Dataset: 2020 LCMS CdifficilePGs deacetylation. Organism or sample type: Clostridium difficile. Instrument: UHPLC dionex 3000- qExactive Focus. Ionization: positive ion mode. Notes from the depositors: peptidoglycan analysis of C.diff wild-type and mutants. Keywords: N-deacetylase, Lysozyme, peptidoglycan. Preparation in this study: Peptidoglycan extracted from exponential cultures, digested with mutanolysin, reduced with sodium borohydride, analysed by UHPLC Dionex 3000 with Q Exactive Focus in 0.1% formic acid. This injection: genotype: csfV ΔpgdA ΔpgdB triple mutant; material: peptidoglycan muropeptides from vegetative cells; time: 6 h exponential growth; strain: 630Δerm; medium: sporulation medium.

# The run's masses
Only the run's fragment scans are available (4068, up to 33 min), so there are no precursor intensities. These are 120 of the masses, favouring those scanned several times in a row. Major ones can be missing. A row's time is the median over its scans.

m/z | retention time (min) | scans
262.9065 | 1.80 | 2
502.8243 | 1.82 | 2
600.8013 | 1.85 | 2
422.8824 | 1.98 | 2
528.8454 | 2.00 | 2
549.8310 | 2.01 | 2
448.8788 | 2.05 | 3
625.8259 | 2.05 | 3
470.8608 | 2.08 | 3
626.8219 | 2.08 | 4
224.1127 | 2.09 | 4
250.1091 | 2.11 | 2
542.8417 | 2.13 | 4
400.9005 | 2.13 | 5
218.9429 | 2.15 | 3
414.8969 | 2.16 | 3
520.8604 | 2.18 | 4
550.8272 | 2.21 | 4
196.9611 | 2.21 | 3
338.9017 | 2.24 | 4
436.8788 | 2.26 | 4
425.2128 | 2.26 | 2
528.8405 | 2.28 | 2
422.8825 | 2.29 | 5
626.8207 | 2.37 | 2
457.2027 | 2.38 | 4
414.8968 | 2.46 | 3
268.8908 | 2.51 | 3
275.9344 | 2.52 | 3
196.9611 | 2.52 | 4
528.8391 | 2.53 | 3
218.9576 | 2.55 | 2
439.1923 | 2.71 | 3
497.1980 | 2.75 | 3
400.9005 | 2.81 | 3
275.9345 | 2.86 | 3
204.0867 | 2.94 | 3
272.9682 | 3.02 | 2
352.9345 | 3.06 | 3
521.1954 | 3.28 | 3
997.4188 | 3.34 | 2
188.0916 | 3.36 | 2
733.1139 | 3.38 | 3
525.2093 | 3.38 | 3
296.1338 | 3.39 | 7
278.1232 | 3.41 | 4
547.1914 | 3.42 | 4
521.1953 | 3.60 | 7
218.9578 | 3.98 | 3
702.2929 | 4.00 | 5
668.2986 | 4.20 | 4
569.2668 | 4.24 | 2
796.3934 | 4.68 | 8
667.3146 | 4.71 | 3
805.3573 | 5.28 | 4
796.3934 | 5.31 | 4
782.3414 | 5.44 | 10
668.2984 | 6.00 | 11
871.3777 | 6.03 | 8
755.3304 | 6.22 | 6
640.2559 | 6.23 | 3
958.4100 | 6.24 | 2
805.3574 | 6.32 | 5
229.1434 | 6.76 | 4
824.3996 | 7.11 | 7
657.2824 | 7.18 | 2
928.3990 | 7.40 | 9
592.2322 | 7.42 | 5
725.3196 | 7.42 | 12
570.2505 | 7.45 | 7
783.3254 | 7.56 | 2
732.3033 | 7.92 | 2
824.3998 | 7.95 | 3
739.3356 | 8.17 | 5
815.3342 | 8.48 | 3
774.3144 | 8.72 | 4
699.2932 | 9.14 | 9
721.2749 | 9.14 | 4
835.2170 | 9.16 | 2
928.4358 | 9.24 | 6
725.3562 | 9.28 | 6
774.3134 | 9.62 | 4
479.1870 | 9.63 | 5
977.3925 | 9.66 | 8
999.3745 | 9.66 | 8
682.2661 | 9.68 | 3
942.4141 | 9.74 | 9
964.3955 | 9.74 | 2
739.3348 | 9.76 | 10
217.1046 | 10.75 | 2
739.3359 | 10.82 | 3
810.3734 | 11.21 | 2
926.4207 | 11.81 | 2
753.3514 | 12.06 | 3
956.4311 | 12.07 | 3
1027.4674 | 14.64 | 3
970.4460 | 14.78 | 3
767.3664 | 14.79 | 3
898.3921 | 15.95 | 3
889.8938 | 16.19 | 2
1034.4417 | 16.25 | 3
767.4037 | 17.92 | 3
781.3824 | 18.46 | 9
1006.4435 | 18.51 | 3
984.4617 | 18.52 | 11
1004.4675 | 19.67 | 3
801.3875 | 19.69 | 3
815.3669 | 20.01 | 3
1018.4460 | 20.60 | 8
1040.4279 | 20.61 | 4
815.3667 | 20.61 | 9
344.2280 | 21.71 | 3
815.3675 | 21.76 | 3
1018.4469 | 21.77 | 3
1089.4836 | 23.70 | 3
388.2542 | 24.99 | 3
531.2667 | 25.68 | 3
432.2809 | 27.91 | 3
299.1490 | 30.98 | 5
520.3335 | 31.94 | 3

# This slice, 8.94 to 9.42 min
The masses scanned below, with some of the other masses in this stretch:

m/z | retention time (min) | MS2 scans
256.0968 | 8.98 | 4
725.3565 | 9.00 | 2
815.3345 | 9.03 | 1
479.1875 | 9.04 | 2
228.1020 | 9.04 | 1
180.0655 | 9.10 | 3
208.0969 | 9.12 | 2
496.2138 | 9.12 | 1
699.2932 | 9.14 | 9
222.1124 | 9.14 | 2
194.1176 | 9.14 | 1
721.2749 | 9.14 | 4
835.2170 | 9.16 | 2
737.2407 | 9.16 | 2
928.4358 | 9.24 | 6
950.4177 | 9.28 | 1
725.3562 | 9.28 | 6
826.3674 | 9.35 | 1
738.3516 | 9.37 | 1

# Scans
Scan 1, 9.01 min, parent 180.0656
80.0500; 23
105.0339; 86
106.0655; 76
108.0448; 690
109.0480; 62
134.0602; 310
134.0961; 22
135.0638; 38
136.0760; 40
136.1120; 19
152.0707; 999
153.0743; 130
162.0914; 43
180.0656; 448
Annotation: C9H10NO3+; most likely C9H9NO3 as [M+H]+. No structure assigned. Estimated probability 0.90.
Peak formulas, by exact mass: 105.0339 C7H5O+ (C2H5NO2 lost); 106.0655 C7H8N+ (C2H2O3 lost); 108.0448 C6H6NO+ (C3H4O2 lost); 134.0602 C8H8NO+ (CH2O2 lost); 136.0760 C8H10NO+ (CO2 lost); 152.0707 C8H10NO2+ (CO lost); 180.0656 precursor

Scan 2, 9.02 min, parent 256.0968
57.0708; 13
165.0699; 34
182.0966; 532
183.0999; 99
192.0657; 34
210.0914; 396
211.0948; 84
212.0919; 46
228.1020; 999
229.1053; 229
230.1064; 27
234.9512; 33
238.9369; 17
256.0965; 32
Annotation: Best ion formula, uncertain: C15H14NO3+. Estimated probability 0.77.
Peak formulas, by exact mass: 182.0966 C13H12N+ (C2H2O3 lost); 210.0914 C14H12NO+ (CH2O2 lost); 228.1020 C14H14NO2+ (CO lost); 256.0965 precursor

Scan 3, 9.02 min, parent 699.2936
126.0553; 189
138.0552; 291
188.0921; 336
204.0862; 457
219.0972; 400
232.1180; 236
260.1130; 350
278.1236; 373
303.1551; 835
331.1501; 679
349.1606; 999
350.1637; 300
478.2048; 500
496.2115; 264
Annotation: Neutral losses: C8H13NO5 to 496.2115. Fragments with one fitting formula: 138.0552 C7H8NO2+, 126.0553 C6H8NO2+.

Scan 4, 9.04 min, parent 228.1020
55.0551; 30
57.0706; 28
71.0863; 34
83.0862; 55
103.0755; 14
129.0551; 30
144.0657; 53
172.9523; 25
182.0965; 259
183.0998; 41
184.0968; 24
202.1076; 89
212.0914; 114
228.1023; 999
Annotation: C14H14NO2+; most likely C14H13NO2 as [M+H]+. No structure assigned.

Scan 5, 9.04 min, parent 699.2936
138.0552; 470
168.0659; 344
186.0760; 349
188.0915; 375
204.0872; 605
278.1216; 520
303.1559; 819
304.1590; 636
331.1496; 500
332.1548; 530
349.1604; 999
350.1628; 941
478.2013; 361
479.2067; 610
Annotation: Fragments with one fitting formula: 168.0659 C8H10NO3+, 138.0552 C7H8NO2+.

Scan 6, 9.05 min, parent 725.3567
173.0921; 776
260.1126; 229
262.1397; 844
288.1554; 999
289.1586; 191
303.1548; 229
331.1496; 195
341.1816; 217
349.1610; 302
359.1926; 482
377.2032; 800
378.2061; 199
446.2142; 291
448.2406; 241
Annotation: Candidate ion formulas, none certain: C36H49N6O10+, score 0.13. Fragments with one fitting formula: 173.0921 C7H13N2O3+.

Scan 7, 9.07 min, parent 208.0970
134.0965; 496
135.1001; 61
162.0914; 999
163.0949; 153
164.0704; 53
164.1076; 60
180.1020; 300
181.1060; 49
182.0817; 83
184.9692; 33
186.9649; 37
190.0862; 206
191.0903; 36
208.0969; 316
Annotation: The ion is C11H14NO3+. Estimated probability 0.91.
Peak formulas, by exact mass: 134.0965 C9H12N+ (C2H2O3 lost); 162.0914 C10H12NO+ (CH2O2 lost); 164.0704 C9H10NO2+ (C2H4O lost); 164.1076 C10H14NO+ (CO2 lost); 180.1020 C10H14NO2+ (CO lost); 182.0817 C9H12NO3+ (C2H2 lost); 190.0862 C11H12NO2+ (H2O lost); 208.0969 precursor

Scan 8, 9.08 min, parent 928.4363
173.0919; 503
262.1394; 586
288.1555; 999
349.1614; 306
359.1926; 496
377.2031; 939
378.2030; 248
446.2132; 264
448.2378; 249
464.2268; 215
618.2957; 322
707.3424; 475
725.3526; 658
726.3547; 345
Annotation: Neutral losses: C8H13NO5 to 725.3526. Fragments with one fitting formula: 173.0919 C7H13N2O3+.

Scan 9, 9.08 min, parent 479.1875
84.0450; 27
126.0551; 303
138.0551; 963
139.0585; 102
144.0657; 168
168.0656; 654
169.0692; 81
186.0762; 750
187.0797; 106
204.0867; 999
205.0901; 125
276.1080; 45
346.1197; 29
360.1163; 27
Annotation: Fragments with one fitting formula: 168.0656 C8H10NO3+, 144.0657 C6H10NO3+, 138.0551 C7H8NO2+, 126.0551 C6H8NO2+.

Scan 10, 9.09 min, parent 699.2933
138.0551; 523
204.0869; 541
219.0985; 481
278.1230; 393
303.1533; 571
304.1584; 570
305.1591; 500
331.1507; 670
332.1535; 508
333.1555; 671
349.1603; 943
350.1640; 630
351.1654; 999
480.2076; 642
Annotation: Candidate ion formulas, none certain: C37H44N2NaO10+, score 0.09. Fragments with one fitting formula: 138.0551 C7H8NO2+.

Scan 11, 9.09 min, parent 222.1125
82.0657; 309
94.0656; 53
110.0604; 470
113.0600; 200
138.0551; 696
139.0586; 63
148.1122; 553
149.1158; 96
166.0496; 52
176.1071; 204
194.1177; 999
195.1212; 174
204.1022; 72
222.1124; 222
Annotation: C12H16NO3+; most likely C12H15NO3 as [M+H]+. No structure assigned. Estimated probability 0.82.
Peak formulas, by exact mass: 82.0657 C5H8N+ (C7H8O3 lost); 94.0656 C6H8N+ (C6H8O3 lost); 110.0604 C6H8NO+ (C6H8O2 lost); 113.0600 C6H9O2+ (C6H7NO lost); 138.0551 C7H8NO2+ (C5H8O lost); 148.1122 C10H14N+ (C2H2O3 lost); 166.0496 C8H8NO3+ (C4H8 lost); 176.1071 C11H14NO+ (CH2O2 lost); 194.1177 C11H16NO2+ (CO lost); 204.1022 C12H14NO2+ (H2O lost); 222.1124 precursor

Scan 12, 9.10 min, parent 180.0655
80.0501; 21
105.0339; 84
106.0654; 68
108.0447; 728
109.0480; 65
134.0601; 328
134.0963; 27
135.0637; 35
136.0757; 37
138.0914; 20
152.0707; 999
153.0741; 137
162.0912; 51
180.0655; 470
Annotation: C9H10NO3+; most likely C9H9NO3 as [M+H]+. No structure assigned. Estimated probability 0.90.
Peak formulas, by exact mass: 105.0339 C7H5O+ (C2H5NO2 lost); 106.0654 C7H8N+ (C2H2O3 lost); 108.0447 C6H6NO+ (C3H4O2 lost); 134.0601 C8H8NO+ (CH2O2 lost); 152.0707 C8H10NO2+ (CO lost); 180.0655 precursor

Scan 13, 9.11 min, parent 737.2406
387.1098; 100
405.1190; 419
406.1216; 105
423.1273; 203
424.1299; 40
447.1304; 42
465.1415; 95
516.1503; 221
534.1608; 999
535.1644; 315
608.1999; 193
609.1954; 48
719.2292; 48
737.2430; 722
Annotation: Candidate ion formulas, none certain: C40H37N2O12+, score 0.60. The first would be C40H36N2O12 as [M+H]+. Under C40H37N2O12+: assigned product ions: 609.1954 C32H33O12+, 534.1608 C25H28NO12+, 516.1503 C25H26NO11+, 447.1304 C22H23O10+, 423.1273 C20H23O10+, 405.1190 C20H21O9+.

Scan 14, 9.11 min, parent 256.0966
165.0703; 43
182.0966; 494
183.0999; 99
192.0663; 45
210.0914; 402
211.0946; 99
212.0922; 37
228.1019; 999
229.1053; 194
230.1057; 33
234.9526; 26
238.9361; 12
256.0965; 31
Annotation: Best ion formula, uncertain: C15H14NO3+. Estimated probability 0.77.
Peak formulas, by exact mass: 165.0703 C13H9+ (C2H5NO3 lost); 182.0966 C13H12N+ (C2H2O3 lost); 192.0663 C10H10NO3+ (C5H4 lost); 210.0914 C14H12NO+ (CH2O2 lost); 228.1019 C14H14NO2+ (CO lost); 256.0965 precursor

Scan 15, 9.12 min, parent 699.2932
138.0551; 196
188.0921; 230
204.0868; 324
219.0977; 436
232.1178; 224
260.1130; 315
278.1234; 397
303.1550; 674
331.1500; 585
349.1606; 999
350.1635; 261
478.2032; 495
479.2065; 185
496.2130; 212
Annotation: Fragments with one fitting formula: 138.0551 C7H8NO2+.

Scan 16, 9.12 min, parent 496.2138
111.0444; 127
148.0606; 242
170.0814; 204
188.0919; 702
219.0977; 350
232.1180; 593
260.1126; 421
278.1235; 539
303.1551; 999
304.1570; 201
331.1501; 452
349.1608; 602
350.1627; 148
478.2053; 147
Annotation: Fragments with one fitting formula: 170.0814 C8H12NO3+, 148.0606 C5H10NO4+, 111.0444 C6H7O2+.

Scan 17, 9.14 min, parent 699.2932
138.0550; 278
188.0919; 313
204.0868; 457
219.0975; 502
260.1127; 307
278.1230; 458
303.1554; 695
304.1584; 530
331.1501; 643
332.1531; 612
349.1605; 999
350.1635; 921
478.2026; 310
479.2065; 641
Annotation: Fragments with one fitting formula: 138.0550 C7H8NO2+.

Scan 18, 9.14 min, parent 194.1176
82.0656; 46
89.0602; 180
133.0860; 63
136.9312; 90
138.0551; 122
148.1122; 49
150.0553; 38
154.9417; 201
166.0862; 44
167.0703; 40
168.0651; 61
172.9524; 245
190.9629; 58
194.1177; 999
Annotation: C11H16NO2+; most likely C11H15NO2 as [M+H]+. No structure assigned.

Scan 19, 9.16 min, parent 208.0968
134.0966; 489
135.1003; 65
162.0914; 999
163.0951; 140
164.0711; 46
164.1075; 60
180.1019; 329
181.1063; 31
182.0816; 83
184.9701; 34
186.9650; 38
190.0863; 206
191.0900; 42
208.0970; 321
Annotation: C11H14NO3+; most likely C11H13NO3 as [M+H]+. No structure assigned. Estimated probability 0.77.
Peak formulas, by exact mass: 134.0966 C9H12N+ (C2H2O3 lost); 162.0914 C10H12NO+ (CH2O2 lost); 164.0711 C9H10NO2+ (C2H4O lost); 164.1075 C10H14NO+ (CO2 lost); 180.1019 C10H14NO2+ (CO lost); 182.0816 C9H12NO3+ (C2H2 lost); 190.0863 C11H12NO2+ (H2O lost); 208.0970 precursor

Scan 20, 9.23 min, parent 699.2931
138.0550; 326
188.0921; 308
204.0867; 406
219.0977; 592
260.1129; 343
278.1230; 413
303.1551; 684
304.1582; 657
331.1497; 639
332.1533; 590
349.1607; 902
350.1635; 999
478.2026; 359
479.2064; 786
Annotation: Fragments with one fitting formula: 138.0550 C7H8NO2+.

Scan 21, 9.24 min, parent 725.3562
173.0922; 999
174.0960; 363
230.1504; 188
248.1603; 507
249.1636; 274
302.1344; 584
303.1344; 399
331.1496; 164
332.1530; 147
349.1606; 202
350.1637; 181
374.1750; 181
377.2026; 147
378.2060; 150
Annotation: Fragments with one fitting formula: 173.0922 C7H13N2O3+.

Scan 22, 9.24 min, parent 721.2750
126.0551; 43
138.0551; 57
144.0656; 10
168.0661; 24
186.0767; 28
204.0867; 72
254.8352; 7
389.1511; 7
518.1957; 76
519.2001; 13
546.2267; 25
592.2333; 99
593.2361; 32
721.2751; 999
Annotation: Fragments with one fitting formula: 168.0661 C8H10NO3+, 144.0656 C6H10NO3+, 138.0551 C7H8NO2+, 126.0551 C6H8NO2+.

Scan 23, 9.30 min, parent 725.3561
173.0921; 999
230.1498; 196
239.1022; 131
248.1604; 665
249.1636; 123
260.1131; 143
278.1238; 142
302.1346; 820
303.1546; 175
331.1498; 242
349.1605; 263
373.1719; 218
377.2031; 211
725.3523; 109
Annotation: Candidate ion formulas, none certain: C36H49N6O10+, score 0.18. Fragments with one fitting formula: 173.0921 C7H13N2O3+.

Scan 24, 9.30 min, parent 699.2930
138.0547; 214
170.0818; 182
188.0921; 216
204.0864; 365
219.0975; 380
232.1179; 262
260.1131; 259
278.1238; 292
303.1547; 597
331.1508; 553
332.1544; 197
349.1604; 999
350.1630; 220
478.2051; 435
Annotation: Fragments with one fitting formula: 170.0818 C8H12NO3+.

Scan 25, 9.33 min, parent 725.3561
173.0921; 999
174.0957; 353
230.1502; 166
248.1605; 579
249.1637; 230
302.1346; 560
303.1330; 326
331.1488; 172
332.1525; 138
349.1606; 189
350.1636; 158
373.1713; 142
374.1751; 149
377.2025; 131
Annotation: Fragments with one fitting formula: 173.0921 C7H13N2O3+.

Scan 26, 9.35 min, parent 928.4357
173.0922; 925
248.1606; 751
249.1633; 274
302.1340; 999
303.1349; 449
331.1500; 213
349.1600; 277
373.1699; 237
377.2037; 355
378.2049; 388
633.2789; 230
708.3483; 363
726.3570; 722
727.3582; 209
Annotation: Fragments with one fitting formula: 173.0922 C7H13N2O3+.

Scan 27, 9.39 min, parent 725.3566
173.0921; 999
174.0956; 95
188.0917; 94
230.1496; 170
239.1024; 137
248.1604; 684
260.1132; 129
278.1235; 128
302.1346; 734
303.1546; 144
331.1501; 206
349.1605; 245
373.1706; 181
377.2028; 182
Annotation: Candidate ion formulas, none certain: C36H49N6O10+, score 0.18. Fragments with one fitting formula: 173.0921 C7H13N2O3+.

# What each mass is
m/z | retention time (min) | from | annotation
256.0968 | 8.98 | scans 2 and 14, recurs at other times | tentatively C15H14NO3+ (perhaps background, or a peak's tail)
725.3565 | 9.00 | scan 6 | unlabelled
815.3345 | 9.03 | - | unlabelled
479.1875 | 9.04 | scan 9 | unlabelled
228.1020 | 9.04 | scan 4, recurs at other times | probably C14H13NO2 [M+H]+ (perhaps background, or a peak's tail)
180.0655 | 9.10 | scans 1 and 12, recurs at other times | probably C9H9NO3 [M+H]+ (perhaps background, or a peak's tail)
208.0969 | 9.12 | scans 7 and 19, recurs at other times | probably C11H13NO3 [M+H]+ (perhaps background, or a peak's tail)
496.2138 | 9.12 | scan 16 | unlabelled
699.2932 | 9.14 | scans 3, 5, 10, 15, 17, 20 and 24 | unlabelled
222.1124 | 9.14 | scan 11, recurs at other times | probably C12H15NO3 [M+H]+ (perhaps background, or a peak's tail)
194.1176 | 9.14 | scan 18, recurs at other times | probably C11H15NO2 [M+H]+ (perhaps background, or a peak's tail)
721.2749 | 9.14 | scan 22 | unlabelled
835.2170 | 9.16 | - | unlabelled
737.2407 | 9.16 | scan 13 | unlabelled
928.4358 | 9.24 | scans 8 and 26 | unlabelled
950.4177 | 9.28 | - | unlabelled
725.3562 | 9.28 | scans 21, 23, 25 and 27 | unlabelled
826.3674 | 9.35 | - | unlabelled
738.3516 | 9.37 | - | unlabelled